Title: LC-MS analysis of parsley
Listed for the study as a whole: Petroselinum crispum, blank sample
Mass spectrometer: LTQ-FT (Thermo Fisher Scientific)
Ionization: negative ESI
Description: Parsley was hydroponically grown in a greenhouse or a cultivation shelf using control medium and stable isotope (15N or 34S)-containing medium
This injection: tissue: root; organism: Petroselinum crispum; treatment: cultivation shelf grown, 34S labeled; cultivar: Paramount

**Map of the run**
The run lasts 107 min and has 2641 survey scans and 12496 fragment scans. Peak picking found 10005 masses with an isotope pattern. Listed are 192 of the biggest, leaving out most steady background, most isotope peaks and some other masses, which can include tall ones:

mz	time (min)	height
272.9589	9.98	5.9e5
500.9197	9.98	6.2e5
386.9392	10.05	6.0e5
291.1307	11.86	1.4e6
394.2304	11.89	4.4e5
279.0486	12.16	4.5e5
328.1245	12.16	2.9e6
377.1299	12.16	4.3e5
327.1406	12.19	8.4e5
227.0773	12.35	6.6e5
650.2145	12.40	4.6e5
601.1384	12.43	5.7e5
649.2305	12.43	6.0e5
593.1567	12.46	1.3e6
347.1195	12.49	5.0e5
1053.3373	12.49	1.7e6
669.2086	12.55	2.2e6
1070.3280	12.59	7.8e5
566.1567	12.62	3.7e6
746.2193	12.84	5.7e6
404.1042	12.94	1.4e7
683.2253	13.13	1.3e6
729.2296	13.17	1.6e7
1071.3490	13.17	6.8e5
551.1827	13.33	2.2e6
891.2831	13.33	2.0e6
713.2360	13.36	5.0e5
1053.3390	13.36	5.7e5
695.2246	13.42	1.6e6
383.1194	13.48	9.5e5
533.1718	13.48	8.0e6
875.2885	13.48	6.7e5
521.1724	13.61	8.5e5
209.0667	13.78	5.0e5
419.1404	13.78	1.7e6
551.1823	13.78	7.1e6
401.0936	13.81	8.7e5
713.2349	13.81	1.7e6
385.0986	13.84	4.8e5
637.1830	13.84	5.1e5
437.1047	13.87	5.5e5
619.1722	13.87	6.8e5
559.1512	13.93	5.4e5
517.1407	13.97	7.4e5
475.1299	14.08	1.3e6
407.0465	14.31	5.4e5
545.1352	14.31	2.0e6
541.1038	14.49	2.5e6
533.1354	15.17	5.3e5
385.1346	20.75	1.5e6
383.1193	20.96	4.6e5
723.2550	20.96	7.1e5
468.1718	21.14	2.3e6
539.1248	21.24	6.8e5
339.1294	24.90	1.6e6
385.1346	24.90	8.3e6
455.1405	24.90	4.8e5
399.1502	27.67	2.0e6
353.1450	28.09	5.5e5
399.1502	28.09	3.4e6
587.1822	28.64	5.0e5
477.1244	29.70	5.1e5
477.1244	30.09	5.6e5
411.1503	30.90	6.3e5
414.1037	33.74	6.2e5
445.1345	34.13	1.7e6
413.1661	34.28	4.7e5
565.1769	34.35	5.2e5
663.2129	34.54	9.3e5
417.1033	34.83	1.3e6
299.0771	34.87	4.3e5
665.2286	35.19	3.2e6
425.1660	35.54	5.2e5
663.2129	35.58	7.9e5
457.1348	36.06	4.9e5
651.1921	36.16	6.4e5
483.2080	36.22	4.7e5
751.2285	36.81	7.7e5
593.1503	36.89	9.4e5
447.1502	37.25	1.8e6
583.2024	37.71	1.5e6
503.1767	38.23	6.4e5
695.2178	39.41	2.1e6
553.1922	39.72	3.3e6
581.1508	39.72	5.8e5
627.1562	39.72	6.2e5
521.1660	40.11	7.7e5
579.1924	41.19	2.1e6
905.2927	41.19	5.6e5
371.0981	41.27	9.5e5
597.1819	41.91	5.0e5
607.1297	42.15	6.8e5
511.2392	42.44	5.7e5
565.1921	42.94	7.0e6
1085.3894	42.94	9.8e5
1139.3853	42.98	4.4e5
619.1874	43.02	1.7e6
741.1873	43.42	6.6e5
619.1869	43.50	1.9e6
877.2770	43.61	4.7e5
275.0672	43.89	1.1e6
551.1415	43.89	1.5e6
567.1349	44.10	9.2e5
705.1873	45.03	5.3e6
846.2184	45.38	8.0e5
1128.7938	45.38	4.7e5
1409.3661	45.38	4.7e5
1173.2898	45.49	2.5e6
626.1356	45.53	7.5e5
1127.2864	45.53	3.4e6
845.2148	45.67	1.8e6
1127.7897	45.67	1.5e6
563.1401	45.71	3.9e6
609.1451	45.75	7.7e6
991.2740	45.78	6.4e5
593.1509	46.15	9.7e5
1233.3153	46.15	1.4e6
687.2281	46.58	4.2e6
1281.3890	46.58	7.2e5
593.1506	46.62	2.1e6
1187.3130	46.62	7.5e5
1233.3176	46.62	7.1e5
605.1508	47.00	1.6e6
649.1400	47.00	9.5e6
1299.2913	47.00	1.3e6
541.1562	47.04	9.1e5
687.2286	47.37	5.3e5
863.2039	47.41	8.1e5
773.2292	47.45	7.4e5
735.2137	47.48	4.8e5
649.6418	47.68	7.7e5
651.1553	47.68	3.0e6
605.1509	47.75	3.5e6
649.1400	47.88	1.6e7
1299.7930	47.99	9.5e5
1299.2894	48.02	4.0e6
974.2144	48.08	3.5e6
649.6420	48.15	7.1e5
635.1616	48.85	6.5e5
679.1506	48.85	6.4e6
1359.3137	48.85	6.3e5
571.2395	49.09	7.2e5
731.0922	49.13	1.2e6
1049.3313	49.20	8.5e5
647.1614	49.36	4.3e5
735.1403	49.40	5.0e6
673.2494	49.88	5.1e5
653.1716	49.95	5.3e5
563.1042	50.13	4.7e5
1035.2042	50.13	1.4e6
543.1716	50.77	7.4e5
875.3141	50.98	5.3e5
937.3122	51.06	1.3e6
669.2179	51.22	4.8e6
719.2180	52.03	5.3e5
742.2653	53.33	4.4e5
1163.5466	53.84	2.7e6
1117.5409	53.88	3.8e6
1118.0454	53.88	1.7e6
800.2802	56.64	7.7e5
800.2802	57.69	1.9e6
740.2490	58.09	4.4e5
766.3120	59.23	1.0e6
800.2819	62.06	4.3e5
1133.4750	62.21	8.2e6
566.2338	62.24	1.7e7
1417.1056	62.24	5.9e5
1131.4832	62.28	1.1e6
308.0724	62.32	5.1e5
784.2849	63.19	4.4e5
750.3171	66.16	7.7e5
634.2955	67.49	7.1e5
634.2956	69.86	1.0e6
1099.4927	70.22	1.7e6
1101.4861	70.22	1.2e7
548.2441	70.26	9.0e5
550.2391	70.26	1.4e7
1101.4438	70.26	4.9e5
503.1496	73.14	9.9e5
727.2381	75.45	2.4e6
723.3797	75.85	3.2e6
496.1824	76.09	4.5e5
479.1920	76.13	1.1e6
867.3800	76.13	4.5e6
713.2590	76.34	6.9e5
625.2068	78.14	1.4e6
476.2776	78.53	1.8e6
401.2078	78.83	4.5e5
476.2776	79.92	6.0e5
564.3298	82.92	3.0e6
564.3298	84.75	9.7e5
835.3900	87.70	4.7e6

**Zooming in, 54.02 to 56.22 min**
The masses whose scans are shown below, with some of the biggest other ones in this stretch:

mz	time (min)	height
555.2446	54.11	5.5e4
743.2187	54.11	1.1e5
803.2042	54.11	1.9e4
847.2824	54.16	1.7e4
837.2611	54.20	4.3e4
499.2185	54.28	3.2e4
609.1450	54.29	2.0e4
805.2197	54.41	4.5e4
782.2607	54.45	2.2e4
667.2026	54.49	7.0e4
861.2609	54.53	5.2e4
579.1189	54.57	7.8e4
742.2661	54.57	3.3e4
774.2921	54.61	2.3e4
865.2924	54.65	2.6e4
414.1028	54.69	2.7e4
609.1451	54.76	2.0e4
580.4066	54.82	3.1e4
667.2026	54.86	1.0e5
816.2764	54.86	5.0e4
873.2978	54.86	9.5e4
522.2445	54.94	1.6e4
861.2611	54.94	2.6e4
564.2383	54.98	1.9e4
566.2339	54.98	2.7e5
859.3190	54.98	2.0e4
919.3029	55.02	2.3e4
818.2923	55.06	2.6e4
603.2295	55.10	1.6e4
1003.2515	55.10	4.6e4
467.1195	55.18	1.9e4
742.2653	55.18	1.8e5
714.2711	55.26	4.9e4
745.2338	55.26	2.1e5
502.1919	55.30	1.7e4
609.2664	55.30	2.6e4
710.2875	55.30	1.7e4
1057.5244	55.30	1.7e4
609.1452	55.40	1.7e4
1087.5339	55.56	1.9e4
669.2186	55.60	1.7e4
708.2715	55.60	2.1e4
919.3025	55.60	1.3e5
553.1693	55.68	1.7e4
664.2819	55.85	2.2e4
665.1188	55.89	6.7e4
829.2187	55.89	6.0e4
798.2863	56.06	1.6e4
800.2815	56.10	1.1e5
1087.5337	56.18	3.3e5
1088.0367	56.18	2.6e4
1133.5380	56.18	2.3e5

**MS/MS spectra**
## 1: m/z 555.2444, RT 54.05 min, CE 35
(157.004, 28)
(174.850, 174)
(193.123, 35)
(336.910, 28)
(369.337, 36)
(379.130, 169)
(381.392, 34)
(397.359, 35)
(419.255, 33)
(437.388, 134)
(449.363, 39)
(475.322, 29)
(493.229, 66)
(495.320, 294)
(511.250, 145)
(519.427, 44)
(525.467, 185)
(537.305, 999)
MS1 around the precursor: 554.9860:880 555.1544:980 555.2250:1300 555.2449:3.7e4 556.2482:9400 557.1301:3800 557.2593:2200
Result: Best ion formula, uncertain: C27H39O12-. Much of the strong signal is not assigned to this ion.

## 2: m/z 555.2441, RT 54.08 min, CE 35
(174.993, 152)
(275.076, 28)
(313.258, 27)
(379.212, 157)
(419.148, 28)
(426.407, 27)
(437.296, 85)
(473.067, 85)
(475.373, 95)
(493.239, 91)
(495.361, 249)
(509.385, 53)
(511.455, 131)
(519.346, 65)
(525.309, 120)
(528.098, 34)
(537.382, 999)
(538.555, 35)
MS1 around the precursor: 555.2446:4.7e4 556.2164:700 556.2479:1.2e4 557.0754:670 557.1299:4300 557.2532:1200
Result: Best ion formula, uncertain: C27H39O12-. Much of the strong signal is not assigned to this ion.

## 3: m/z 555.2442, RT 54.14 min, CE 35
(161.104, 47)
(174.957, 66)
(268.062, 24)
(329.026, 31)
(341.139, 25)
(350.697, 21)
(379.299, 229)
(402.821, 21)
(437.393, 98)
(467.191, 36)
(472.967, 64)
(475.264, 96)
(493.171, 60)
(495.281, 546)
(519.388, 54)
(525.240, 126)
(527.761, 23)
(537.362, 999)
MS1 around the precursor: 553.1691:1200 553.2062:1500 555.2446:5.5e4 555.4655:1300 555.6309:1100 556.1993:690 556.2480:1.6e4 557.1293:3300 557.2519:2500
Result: Best ion formula, uncertain: C27H39O12-. Much of the strong signal is not assigned to this ion.

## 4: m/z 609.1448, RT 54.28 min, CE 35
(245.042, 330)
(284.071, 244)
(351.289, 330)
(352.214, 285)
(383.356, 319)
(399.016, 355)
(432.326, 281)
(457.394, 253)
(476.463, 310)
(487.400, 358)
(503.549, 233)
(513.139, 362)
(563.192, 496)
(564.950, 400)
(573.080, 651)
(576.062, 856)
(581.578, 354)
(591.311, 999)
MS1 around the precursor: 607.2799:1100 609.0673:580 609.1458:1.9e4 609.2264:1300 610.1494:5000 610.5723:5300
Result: Best ion formula, uncertain: C27H29O16-. This scan alone may not settle the call. Much of the strong signal is not assigned to this ion.

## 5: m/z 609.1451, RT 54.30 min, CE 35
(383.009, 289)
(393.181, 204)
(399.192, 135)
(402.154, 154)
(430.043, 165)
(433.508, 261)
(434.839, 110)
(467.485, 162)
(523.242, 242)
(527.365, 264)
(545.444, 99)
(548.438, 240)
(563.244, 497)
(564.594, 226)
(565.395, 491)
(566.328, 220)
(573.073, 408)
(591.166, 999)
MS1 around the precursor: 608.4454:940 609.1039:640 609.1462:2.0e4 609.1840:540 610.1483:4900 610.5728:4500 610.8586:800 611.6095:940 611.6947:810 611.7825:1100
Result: Best ion formula, uncertain: C27H29O16-. Much of the strong signal is not assigned to this ion.

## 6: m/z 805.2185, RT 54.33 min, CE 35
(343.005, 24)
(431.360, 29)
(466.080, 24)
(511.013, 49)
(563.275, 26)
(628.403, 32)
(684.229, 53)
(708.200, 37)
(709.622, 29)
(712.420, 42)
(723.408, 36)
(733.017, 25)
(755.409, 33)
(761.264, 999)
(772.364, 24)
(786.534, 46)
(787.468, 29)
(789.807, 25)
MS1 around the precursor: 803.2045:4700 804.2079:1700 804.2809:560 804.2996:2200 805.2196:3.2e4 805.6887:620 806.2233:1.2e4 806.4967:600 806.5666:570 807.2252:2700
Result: Best ion formula, uncertain: C37H41O20-. This scan alone may not settle the call. Much of the strong signal is not assigned to this ion.

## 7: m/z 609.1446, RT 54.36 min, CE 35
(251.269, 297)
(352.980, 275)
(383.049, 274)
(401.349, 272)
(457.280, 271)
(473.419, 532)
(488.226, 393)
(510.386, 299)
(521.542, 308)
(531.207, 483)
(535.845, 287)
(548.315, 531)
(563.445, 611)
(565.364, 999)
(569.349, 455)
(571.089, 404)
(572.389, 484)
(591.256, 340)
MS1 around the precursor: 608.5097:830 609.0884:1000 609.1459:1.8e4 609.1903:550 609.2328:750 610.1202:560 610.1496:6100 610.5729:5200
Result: Best ion formula, uncertain: C27H29O16-. Much of the strong signal is not assigned to this ion.

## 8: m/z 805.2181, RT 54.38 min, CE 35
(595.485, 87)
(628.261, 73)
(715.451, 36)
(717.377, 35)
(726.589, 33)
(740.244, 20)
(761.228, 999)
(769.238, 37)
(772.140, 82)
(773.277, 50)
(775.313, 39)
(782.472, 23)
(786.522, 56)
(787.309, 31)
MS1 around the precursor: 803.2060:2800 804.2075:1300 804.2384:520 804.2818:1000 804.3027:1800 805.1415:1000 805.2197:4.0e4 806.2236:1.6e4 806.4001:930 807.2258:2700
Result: Best ion formula, uncertain: C37H41O20-.
Peak assignments: m/z 761.228 C36H41O18-

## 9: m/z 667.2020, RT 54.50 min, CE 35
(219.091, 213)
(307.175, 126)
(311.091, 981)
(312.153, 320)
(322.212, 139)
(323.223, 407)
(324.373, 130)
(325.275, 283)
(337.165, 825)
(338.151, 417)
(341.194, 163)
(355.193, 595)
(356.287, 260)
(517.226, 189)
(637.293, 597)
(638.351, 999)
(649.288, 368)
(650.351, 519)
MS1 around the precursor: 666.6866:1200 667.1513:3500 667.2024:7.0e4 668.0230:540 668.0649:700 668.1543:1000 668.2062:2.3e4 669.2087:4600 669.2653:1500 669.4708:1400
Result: Best ion formula, uncertain: C34H35O14-.

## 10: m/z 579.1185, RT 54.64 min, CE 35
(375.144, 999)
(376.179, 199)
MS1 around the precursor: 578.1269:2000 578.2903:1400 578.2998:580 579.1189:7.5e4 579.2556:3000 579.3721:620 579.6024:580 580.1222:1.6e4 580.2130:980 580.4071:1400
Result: Candidate ion formulas, none certain: C26H29O11P2-, score 0.32.

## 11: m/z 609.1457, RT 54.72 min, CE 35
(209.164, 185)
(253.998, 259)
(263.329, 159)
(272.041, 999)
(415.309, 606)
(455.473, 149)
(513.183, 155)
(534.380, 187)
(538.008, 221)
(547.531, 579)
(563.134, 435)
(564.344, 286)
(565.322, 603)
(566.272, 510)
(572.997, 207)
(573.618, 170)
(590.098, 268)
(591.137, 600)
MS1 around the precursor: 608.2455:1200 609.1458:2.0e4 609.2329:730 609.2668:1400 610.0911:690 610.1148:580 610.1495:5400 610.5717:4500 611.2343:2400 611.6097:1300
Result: Composition C27H29O16-; not identified further. Much of the strong signal is not assigned to this ion.

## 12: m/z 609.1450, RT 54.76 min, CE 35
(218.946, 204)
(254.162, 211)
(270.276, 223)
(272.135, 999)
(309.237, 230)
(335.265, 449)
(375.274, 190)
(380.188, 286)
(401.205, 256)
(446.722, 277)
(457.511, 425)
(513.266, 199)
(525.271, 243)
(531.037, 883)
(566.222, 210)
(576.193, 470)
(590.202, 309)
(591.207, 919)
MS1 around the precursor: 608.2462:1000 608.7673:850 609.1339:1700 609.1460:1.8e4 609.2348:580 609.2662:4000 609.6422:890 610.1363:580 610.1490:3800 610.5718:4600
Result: Composition C27H29O16-; not identified further. This scan alone may not settle the call. Much of the strong signal is not assigned to this ion.

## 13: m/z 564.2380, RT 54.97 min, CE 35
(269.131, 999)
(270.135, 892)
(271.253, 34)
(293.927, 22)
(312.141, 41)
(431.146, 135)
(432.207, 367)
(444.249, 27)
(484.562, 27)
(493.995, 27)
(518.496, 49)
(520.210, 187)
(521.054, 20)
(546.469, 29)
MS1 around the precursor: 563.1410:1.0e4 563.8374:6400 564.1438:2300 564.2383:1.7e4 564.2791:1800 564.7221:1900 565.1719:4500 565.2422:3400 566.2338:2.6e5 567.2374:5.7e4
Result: Candidate ion formulas, none certain: C27H38N3O8S-, score 0.25.

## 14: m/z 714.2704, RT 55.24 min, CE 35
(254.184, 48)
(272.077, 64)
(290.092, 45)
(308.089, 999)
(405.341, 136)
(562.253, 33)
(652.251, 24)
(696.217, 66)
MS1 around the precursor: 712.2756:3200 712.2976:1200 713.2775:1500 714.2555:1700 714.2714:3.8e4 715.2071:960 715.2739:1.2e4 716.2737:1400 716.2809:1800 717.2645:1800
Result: Unassigned.

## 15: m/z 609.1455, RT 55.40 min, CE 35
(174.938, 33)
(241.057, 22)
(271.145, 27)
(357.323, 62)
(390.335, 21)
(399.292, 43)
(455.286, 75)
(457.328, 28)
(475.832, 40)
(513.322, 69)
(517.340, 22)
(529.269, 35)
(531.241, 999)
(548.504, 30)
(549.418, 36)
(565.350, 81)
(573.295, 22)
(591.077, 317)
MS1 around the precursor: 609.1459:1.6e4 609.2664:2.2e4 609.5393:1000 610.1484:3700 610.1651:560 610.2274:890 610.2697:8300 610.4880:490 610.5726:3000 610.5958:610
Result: Best ion formula, uncertain: C27H29O16-. Much of the strong signal is not assigned to this ion. The spectrum may be mixed.

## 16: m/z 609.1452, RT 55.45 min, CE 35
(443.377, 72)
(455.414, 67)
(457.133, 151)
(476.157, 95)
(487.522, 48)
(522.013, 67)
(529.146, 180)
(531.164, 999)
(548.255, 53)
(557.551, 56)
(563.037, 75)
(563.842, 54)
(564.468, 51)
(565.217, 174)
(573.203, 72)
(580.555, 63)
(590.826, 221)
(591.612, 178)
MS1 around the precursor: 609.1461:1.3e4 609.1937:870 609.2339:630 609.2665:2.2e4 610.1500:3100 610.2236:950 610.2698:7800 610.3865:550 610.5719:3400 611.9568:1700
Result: Best ion formula, uncertain: C27H29O16-. This scan alone may not settle the call. Much of the strong signal is not assigned to this ion. The spectrum may be mixed.

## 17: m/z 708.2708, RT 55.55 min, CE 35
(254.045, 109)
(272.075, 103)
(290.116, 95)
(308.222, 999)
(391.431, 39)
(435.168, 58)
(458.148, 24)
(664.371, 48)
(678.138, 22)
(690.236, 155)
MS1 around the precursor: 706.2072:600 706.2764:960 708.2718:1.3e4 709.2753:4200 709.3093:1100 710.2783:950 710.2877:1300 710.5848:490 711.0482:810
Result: Candidate ion formulas, none certain: C30H46NO18-, score 0.81; C34H46NO13S-, score 0.09. The first would be C30H47NO18 as [M-H]-. Assuming C30H46NO18-: assigned product ions: 435.168 C22H27O9-, 308.222 C18H30NO3-, 254.045 C14H8NO4-.

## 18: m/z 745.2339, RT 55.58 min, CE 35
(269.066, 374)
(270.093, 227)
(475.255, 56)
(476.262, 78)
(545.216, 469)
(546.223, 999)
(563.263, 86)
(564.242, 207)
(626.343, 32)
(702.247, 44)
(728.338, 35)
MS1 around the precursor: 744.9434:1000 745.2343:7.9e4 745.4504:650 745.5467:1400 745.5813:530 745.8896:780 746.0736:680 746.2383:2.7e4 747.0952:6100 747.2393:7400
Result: Candidate ion formulas, none certain: C30H42N4O16P-, score 0.08.

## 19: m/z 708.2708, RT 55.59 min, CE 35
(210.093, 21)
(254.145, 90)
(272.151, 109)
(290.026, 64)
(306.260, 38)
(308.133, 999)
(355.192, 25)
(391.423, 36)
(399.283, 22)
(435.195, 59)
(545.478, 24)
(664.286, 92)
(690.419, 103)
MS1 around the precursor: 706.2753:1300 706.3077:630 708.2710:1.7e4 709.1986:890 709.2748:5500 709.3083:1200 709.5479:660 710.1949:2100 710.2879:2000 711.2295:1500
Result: Candidate ion formulas, none certain: C34H48NO11P2-, score 0.44; C41H43NO8P-, score 0.09.

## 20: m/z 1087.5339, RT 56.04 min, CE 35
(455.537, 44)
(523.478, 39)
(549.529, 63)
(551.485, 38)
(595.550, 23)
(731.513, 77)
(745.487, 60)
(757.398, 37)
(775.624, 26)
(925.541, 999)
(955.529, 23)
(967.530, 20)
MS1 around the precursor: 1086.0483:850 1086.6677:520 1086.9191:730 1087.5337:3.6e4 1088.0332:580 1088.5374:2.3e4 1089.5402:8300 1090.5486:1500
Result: Best ion formula, uncertain: C53H83O23-. Another ion of the same compound would help confirm this.

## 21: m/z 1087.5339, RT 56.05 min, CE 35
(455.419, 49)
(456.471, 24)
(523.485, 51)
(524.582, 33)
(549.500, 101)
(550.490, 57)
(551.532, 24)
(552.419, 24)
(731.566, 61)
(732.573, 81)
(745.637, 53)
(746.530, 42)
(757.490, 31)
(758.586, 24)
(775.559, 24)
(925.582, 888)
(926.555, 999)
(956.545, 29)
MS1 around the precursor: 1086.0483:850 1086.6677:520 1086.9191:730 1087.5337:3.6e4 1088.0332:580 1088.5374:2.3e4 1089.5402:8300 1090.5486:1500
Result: Best ion formula, uncertain: C53H83O23-. Another ion of the same compound would help confirm this.

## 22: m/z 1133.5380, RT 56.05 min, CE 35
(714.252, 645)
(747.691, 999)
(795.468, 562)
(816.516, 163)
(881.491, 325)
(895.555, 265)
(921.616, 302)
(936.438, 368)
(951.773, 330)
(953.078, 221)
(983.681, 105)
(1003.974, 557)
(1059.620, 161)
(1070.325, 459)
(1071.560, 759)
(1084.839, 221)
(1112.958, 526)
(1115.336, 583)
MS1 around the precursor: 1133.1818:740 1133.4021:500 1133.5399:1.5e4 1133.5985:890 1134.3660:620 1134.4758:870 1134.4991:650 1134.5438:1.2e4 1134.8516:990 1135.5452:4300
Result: Best ion formula, uncertain: C54H85O25-. This scan alone may not settle the call. Much of the strong signal is not assigned to this ion.

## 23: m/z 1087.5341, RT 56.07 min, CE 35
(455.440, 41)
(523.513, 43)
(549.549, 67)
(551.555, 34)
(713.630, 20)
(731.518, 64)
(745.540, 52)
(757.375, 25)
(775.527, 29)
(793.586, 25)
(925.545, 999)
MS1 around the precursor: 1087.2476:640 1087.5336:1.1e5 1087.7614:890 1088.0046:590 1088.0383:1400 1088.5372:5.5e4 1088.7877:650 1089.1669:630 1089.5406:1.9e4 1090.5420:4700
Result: Best ion formula, uncertain: C53H83O23-. Another ion of the same compound would help confirm this.

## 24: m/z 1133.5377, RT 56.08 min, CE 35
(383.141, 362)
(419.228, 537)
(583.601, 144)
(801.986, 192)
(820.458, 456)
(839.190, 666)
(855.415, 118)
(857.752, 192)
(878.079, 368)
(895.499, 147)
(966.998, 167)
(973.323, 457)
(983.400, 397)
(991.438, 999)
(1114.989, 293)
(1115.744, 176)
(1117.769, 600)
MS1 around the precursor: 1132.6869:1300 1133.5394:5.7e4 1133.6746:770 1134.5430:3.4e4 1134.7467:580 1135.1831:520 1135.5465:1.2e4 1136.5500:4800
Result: Best ion formula, uncertain: C54H85O25-. Much of the strong signal is not assigned to this ion.

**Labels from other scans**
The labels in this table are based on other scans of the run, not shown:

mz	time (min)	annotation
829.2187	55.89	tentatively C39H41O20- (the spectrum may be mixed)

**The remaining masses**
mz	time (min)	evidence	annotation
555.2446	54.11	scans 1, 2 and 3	tentatively C27H39O12- (the spectrum may be mixed)
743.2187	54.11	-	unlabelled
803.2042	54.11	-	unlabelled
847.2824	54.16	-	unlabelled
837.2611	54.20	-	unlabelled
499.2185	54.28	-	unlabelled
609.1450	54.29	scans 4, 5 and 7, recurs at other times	tentatively C27H29O16- (the spectrum may be mixed) (perhaps background, or a peak's tail)
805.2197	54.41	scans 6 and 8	tentatively C37H41O20- (the spectrum may be mixed)
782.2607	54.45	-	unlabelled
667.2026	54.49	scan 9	tentatively C34H35O14-
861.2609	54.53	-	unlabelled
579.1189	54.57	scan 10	unlabelled
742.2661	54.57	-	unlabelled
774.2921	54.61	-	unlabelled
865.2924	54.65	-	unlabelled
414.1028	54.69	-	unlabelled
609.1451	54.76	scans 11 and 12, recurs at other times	probably C27H29O16- (the spectrum may be mixed) (perhaps background, or a peak's tail)
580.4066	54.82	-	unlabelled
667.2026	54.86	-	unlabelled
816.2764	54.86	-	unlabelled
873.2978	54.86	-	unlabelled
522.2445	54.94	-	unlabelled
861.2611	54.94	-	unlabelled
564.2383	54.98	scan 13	unlabelled
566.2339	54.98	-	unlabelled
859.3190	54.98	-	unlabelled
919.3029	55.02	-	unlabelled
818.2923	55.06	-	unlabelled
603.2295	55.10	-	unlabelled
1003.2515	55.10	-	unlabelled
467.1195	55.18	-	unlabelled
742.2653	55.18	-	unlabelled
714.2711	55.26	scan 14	unlabelled
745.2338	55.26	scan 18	unlabelled
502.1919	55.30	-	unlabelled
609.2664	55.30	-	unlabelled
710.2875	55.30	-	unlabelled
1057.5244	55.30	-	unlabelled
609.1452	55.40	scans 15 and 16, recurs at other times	tentatively C27H29O16- (the spectrum may be mixed) (perhaps background, or a peak's tail)
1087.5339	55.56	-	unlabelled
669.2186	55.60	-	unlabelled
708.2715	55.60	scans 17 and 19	unlabelled
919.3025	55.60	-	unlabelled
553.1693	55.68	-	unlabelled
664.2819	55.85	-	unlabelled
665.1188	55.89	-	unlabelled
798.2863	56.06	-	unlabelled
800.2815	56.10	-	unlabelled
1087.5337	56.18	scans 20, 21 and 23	tentatively C53H83O23-
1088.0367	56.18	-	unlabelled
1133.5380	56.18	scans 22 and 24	tentatively C54H85O25- (the spectrum may be mixed)